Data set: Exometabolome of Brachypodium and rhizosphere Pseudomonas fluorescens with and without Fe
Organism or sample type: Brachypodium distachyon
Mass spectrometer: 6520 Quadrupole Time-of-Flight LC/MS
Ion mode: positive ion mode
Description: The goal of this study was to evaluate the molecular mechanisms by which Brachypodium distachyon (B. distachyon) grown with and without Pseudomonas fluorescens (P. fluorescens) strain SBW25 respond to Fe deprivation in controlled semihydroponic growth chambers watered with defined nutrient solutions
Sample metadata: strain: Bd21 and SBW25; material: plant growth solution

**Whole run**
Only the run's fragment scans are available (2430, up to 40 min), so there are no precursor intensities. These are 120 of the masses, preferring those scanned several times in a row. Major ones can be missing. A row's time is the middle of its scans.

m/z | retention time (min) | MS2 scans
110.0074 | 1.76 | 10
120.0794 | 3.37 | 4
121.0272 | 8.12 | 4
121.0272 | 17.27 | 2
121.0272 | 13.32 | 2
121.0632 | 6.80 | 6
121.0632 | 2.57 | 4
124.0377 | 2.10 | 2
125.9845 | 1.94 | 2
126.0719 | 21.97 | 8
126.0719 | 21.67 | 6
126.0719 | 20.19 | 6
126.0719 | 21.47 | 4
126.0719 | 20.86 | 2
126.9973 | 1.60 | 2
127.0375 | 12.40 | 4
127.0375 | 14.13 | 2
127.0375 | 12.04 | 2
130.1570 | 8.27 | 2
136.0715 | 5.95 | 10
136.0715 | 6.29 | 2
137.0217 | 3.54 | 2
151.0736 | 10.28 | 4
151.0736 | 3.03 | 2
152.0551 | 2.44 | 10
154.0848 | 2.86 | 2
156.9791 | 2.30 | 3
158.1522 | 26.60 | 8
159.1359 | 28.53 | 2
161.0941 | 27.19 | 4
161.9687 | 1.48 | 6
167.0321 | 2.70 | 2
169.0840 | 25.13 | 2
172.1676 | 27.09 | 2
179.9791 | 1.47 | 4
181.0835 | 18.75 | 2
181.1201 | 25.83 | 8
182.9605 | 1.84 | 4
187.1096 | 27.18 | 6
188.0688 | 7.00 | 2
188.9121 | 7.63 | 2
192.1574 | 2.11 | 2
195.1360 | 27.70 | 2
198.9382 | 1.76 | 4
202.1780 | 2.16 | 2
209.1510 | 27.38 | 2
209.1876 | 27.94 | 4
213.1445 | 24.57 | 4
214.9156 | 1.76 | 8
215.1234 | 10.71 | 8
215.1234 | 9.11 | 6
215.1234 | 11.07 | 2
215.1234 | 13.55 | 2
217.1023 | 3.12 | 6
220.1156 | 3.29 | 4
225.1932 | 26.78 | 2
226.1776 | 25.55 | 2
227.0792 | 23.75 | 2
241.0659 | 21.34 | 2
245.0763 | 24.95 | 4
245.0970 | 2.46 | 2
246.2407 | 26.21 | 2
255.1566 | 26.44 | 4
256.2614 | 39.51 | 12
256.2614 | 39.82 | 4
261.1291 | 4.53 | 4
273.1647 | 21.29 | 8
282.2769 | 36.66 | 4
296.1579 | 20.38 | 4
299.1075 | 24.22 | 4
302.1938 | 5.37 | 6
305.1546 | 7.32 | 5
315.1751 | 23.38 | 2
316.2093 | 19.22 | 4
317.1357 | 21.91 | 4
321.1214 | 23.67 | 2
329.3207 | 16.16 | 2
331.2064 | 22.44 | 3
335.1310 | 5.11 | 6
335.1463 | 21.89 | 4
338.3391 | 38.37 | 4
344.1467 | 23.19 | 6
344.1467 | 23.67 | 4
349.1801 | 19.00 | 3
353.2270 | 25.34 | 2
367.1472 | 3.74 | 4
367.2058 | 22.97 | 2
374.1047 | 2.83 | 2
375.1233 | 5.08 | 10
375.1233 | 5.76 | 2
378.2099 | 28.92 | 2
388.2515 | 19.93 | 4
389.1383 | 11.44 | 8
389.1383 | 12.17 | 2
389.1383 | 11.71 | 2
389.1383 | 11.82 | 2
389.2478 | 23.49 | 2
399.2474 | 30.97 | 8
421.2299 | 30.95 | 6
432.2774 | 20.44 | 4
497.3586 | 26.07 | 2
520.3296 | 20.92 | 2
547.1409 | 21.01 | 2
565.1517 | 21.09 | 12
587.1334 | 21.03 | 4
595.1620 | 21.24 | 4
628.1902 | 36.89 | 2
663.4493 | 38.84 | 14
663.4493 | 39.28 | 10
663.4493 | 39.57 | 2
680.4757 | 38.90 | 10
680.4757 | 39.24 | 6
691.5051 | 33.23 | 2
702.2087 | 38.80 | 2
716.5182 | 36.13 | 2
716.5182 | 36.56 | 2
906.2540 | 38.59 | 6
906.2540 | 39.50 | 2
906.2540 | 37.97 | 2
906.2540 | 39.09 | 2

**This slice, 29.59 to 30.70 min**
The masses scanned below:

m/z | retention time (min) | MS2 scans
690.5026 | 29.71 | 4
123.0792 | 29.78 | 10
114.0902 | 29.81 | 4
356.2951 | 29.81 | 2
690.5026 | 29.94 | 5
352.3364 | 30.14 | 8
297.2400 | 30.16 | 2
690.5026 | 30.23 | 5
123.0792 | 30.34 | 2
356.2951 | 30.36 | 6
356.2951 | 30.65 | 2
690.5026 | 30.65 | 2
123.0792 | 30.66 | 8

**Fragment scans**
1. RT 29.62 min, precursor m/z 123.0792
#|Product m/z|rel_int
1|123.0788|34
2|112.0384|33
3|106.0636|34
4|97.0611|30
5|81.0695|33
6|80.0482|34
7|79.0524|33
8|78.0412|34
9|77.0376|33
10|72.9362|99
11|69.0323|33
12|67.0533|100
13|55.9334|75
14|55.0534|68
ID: Ion formula probably C8H11O+. Some main peaks are unassigned, so the spectrum may be mixed.

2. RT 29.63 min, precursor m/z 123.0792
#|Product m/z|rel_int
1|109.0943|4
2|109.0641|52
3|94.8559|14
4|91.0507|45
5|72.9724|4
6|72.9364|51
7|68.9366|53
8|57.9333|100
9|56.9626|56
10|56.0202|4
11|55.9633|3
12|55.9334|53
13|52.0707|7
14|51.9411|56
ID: Ion formula probably C8H11O+. Some main peaks are unassigned, so the spectrum may be mixed.

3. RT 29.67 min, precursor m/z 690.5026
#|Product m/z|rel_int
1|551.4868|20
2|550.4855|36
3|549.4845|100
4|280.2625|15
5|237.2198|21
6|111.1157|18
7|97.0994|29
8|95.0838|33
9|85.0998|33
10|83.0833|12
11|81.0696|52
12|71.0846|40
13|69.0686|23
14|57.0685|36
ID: PE 32:1, C37H72NO8P, [M+H]+; phosphatidylethanolamine by its class-specific fragments.
Peak formulas, by exact mass: 57.0685: C4H9+; 69.0686: C5H9+; 71.0846: C5H11+; 81.0696: C6H9+; 85.0998: C6H13+; 95.0838: C7H11+; 97.0994: C7H13+; 111.1157: C8H15+; 237.2198: C16H29O+; 280.2625: C18H34NO+; 549.4845: C35H65O4+ (loss of C2H8NO4P)

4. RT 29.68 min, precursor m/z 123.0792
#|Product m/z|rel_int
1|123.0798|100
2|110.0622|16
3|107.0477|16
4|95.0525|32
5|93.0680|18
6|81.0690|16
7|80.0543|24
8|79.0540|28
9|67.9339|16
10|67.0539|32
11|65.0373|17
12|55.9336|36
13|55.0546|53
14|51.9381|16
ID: Ion C8H11O+, likely [M+H]+ of C8H10O; structure open.

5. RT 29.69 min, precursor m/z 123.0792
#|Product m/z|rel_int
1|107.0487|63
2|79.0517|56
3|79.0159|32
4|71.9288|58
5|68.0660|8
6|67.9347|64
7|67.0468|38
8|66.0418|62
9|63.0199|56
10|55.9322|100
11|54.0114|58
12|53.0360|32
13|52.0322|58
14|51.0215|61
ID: Ion C8H11O+, likely [M+H]+ of C8H10O; structure open. Some main peaks are unassigned, so the spectrum may be mixed.

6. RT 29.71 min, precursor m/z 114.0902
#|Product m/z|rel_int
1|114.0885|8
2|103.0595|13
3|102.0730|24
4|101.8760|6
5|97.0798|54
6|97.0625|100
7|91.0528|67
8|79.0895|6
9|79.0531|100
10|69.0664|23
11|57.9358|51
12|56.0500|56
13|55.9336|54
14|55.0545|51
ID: Ion C6H12NO+, likely [M+H]+ of C6H11NO; structure open.

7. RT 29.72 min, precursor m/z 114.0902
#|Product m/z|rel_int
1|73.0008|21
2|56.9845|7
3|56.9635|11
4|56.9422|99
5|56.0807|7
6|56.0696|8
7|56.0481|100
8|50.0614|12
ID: Ion C6H12NO+, likely [M+H]+ of C6H11NO; structure open. Some main peaks are unassigned, so the spectrum may be mixed.

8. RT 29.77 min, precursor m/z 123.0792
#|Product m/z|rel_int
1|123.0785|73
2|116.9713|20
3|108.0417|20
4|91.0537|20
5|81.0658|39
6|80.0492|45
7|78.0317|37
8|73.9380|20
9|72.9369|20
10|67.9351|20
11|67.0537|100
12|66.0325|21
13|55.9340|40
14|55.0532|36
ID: Ion formula probably C8H11O+. Some main peaks are unassigned, so the spectrum may be mixed.

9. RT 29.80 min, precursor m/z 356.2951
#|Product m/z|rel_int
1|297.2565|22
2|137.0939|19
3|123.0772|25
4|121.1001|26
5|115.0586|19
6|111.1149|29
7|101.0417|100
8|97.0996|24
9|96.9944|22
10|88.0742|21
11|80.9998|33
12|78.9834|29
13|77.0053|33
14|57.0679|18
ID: By mass alone: 121.1001 C9H13+, 111.1149 C8H15+, 97.0996 C7H13+, 88.0742 C4H10NO+.

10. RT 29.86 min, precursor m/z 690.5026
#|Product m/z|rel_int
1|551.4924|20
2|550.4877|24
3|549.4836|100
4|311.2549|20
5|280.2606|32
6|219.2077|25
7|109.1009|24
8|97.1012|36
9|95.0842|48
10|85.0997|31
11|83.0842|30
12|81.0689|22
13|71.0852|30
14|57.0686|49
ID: Fragments are those of a phosphatidylethanolamine. Mass fits PE 32:1, C37H72NO8P, as [M+H]+. Sum composition; the individual chains are not resolved.
Peak formulas, by exact mass: 57.0686: C4H9+; 71.0852: C5H11+; 81.0689: C6H9+; 83.0842: C6H11+; 85.0997: C6H13+; 95.0842: C7H11+; 97.1012: C7H13+; 109.1009: C8H13+; 219.2077: C16H27+; 280.2606: C18H34NO+; 311.2549: C19H35O3+; 549.4836: C35H65O4+ (loss of C2H8NO4P)

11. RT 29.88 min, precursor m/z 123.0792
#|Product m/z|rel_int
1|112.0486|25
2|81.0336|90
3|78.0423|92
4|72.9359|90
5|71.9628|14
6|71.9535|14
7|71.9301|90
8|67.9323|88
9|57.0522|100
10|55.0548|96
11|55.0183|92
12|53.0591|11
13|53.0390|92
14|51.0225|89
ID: Ion C8H11O+, likely [M+H]+ of C8H10O; structure open. Some main peaks are unassigned, so the spectrum may be mixed.

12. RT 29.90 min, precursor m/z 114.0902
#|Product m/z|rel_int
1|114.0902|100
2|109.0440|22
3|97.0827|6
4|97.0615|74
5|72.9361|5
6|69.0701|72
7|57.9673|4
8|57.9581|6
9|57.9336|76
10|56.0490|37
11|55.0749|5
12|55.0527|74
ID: Ion C6H12NO+, likely [M+H]+ of C6H11NO; structure open. Estimated probability 0.98.
Peak formulas, by exact mass: 55.0527: C4H7+ (loss of C2H5NO); 56.0490: C3H6N+ (loss of C3H6O); 69.0701: C5H9+ (loss of CH3NO); 114.0902: C6H12NO+ (precursor)
Chance of each structure for C6H11NO [M+H]+: 0.29 Cyclohexanone oxime, ON=C1CCCCC1; 0.09 3-(aminomethyl)pent-3-en-2-one, CC=C(CN)C(C)=O; 0.04 2,3-dimethylcyclopropane-1-carboxamide, CC1C(C)C1C(N)=O; 0.58 something else

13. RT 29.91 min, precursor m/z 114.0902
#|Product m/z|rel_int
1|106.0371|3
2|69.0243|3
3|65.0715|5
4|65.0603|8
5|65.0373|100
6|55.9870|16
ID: Ion formula probably C6H12NO+. Estimated probability 0.85.
Peak formulas, by exact mass: 65.0373: C5H5+

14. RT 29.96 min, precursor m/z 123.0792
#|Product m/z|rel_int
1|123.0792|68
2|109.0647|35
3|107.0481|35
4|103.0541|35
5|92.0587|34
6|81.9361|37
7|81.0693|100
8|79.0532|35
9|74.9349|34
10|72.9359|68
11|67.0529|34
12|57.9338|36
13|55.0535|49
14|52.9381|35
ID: Ion formula C8H11O+; adduct and structure open.

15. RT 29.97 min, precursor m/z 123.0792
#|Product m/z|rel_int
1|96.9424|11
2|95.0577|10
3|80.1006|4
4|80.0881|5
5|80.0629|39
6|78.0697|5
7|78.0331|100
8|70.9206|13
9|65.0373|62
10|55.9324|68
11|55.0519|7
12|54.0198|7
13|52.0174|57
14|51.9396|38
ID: Ion formula probably C8H11O+. Some main peaks are unassigned, so the spectrum may be mixed.

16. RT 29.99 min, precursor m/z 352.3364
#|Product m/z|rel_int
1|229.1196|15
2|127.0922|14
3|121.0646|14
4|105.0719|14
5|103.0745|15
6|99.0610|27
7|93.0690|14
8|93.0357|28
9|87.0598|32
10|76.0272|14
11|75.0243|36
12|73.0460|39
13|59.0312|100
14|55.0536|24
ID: By mass alone: 121.0646 C8H9O+, 93.0690 C7H9+, 55.0536 C4H7+.

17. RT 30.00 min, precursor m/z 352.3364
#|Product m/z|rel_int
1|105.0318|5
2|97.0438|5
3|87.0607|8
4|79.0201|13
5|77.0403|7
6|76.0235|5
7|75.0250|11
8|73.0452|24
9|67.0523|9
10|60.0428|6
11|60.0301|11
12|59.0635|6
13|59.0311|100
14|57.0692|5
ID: By mass alone: 60.0428 C2H6NO+, 57.0692 C4H9+.

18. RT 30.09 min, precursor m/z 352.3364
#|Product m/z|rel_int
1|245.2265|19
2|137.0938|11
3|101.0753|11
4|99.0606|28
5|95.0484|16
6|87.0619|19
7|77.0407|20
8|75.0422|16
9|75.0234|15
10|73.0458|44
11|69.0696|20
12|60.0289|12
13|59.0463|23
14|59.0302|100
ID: By mass alone: 69.0696 C5H9+.

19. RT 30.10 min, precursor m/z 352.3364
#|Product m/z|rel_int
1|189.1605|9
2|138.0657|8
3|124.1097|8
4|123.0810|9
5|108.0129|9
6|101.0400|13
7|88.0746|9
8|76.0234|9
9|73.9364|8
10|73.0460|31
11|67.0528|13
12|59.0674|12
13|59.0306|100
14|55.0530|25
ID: By mass alone: 88.0746 C4H10NO+, 55.0530 C4H7+.

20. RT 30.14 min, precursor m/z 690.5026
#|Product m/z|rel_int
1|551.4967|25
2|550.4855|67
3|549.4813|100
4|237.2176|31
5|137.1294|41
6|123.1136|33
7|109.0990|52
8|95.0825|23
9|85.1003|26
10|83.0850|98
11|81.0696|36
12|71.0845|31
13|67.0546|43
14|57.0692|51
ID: [M+H]+ of PE 32:1, C37H72NO8P (rule-based lipid annotation).
Peak formulas, by exact mass: 57.0692: C4H9+; 67.0546: C5H7+; 71.0845: C5H11+; 81.0696: C6H9+; 83.0850: C6H11+; 85.1003: C6H13+; 549.4813: C35H65O4+ (loss of C2H8NO4P); 551.4967: C35H67O4+ (loss of C2H6NO4P)

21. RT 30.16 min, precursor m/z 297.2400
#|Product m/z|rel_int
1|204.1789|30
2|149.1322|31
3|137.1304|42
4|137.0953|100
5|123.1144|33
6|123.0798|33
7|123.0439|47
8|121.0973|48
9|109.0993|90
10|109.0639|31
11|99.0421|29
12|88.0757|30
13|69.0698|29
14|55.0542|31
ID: Ion C18H33O3+, likely [M+H]+ of C18H32O3; structure open. Some main peaks are unassigned, so the spectrum may be mixed.

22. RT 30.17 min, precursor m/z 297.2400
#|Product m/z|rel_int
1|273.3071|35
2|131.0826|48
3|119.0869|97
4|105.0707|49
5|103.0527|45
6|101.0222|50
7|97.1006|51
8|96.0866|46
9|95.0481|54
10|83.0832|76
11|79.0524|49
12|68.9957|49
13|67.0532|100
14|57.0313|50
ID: Ion formula C18H33O3+; adduct and structure open. This scan alone may not settle the call.

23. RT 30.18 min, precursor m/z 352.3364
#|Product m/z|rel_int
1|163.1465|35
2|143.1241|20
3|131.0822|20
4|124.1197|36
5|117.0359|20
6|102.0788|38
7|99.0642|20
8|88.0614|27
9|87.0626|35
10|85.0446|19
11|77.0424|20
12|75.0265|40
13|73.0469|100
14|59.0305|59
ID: Unknown.

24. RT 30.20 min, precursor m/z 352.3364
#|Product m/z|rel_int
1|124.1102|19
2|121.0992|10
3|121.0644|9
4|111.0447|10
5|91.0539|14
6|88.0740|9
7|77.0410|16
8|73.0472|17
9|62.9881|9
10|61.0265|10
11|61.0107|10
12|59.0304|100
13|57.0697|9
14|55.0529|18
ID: By mass alone: 121.0644 C8H9O+, 91.0539 C7H7+, 88.0740 C4H10NO+, 57.0697 C4H9+, 55.0529 C4H7+.

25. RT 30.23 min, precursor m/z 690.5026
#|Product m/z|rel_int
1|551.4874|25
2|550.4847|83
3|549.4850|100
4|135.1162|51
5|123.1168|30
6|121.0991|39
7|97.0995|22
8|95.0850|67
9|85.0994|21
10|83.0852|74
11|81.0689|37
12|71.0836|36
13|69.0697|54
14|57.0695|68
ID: phosphatidylethanolamine; PE 32:1; C37H72NO8P; [M+H]+.
Peak formulas, by exact mass: 57.0695: C4H9+; 69.0697: C5H9+; 81.0689: C6H9+; 83.0852: C6H11+; 85.0994: C6H13+; 95.0850: C7H11+; 97.0995: C7H13+; 121.0991: C9H13+; 123.1168: C9H15+; 135.1162: C10H15+; 549.4850: C35H65O4+ (loss of C2H8NO4P)

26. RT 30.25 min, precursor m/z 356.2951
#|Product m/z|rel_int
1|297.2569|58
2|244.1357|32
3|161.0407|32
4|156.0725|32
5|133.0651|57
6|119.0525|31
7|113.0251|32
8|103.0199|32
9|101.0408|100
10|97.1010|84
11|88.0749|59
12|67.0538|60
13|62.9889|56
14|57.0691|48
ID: Tentative formulas, best first: C21H42NOS+, score 0.78. If right, neutral C21H41NOS, [M+H]+. Assuming C21H42NOS+: assigned ions: 297.2569 C19H37S+, 119.0525 C5H11OS+, 103.0199 C4H7OS+, 101.0408 C5H9S+, 97.1010 C7H13+, 88.0749 C4H10NO+, 67.0538 C5H7+, 62.9889 CH3OS+, 57.0691 C4H9+.

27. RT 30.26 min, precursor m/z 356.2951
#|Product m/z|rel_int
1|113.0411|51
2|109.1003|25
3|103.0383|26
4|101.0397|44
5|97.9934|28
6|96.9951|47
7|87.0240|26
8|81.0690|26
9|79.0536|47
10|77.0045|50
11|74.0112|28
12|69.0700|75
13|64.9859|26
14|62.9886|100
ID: By mass alone: 109.1003 C8H13+, 103.0383 C4H7O3+, 81.0690 C6H9+, 79.0536 C6H7+, 69.0700 C5H9+. Tentative formulas, best first: C21H42NOS+, score 0.47.

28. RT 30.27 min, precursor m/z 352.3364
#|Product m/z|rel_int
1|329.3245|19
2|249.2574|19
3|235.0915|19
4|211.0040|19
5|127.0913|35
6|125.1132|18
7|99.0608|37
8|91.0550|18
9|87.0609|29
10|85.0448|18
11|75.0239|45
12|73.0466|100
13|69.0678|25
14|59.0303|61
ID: No confident match or formula.

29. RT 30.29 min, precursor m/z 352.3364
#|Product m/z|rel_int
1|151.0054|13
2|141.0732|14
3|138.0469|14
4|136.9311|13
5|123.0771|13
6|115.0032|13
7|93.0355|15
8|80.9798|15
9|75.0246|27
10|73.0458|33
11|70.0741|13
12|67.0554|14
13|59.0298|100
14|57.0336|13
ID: By mass alone: 57.0336 C3H5O+.

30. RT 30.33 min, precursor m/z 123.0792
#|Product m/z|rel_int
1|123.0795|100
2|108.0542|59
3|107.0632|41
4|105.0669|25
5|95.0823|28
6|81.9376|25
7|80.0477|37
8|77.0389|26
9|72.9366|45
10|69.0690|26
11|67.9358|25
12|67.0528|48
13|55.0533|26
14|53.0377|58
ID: Ion C8H11O+, likely [M+H]+ of C8H10O; structure open.

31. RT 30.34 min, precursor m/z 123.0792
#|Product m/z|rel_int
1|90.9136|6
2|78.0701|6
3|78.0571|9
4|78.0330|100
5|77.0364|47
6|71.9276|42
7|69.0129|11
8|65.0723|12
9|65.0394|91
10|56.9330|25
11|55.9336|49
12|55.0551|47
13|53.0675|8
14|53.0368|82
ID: Ion formula probably C8H11O+. This scan alone may not settle the call. Some main peaks are unassigned, so the spectrum may be mixed.

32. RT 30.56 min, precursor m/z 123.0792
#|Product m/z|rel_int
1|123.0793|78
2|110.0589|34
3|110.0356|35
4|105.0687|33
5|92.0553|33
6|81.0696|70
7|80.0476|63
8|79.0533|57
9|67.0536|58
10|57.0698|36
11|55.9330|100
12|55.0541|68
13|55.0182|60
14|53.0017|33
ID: Ion formula C8H11O+; adduct and structure open. Estimated probability 0.98.
Peak formulas, by exact mass: 53.0017: C3HO+ (loss of C5H10); 55.0182: C3H3O+ (loss of C5H8); 55.0541: C4H7+ (loss of C4H4O); 57.0698: C4H9+ (loss of C4H2O); 67.0536: C5H7+ (loss of C3H4O); 79.0533: C6H7+ (loss of C2H4O); 81.0696: C6H9+ (loss of C2H2O); 105.0687: C8H9+ (loss of H2O); 123.0793: C8H11O+ (precursor)

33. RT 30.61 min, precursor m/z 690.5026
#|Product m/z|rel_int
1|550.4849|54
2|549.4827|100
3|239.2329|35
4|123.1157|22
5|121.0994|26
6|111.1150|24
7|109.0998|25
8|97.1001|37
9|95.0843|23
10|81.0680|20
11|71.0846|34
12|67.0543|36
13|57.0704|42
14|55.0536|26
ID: Fragments are those of a phosphatidylethanolamine. Mass fits PE 32:1, C37H72NO8P, as [M+H]+.
Peak formulas, by exact mass: 55.0536: C4H7+; 57.0704: C4H9+; 67.0543: C5H7+; 71.0846: C5H11+; 95.0843: C7H11+; 97.1001: C7H13+; 109.0998: C8H13+; 111.1150: C8H15+; 121.0994: C9H13+; 123.1157: C9H15+; 549.4827: C35H65O4+ (loss of C2H8NO4P)

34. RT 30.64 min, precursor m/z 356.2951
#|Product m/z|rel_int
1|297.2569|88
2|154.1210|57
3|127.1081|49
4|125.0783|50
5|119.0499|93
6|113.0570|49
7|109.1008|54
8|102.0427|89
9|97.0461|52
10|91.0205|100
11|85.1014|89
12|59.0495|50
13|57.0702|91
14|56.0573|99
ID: By mass alone: 109.1008 C8H13+, 85.1014 C6H13+, 59.0495 C3H7O+, 57.0702 C4H9+.

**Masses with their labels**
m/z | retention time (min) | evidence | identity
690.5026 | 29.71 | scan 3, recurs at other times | PE 32:1, C37H72NO8P [M+H]+ (perhaps background, or a peak's tail)
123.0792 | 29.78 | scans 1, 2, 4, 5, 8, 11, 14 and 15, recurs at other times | probably C8H10O [M+H]+ (perhaps background, or a peak's tail)
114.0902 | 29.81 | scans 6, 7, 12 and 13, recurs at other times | probably C6H11NO [M+H]+ (perhaps background, or a peak's tail)
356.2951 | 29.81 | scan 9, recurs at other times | no label (perhaps background, or a peak's tail)
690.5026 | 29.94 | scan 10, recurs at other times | PE 32:1, C37H72NO8P [M+H]+ (perhaps background, or a peak's tail)
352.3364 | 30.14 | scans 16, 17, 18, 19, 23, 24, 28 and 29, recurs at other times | no label (perhaps background, or a peak's tail)
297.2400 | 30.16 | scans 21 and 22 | probably C18H32O3 [M+H]+ (the spectrum may be mixed)
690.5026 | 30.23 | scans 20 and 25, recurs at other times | PE 32:1, C37H72NO8P [M+H]+ (perhaps background, or a peak's tail)
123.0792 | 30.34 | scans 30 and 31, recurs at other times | probably C8H10O [M+H]+ (perhaps background, or a peak's tail)
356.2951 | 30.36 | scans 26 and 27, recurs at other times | no label (perhaps background, or a peak's tail)
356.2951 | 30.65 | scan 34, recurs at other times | no label (perhaps background, or a peak's tail)
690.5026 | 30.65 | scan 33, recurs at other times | PE 32:1, C37H72NO8P [M+H]+ (perhaps background, or a peak's tail)
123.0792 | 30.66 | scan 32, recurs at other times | C8H11O+ (perhaps background, or a peak's tail)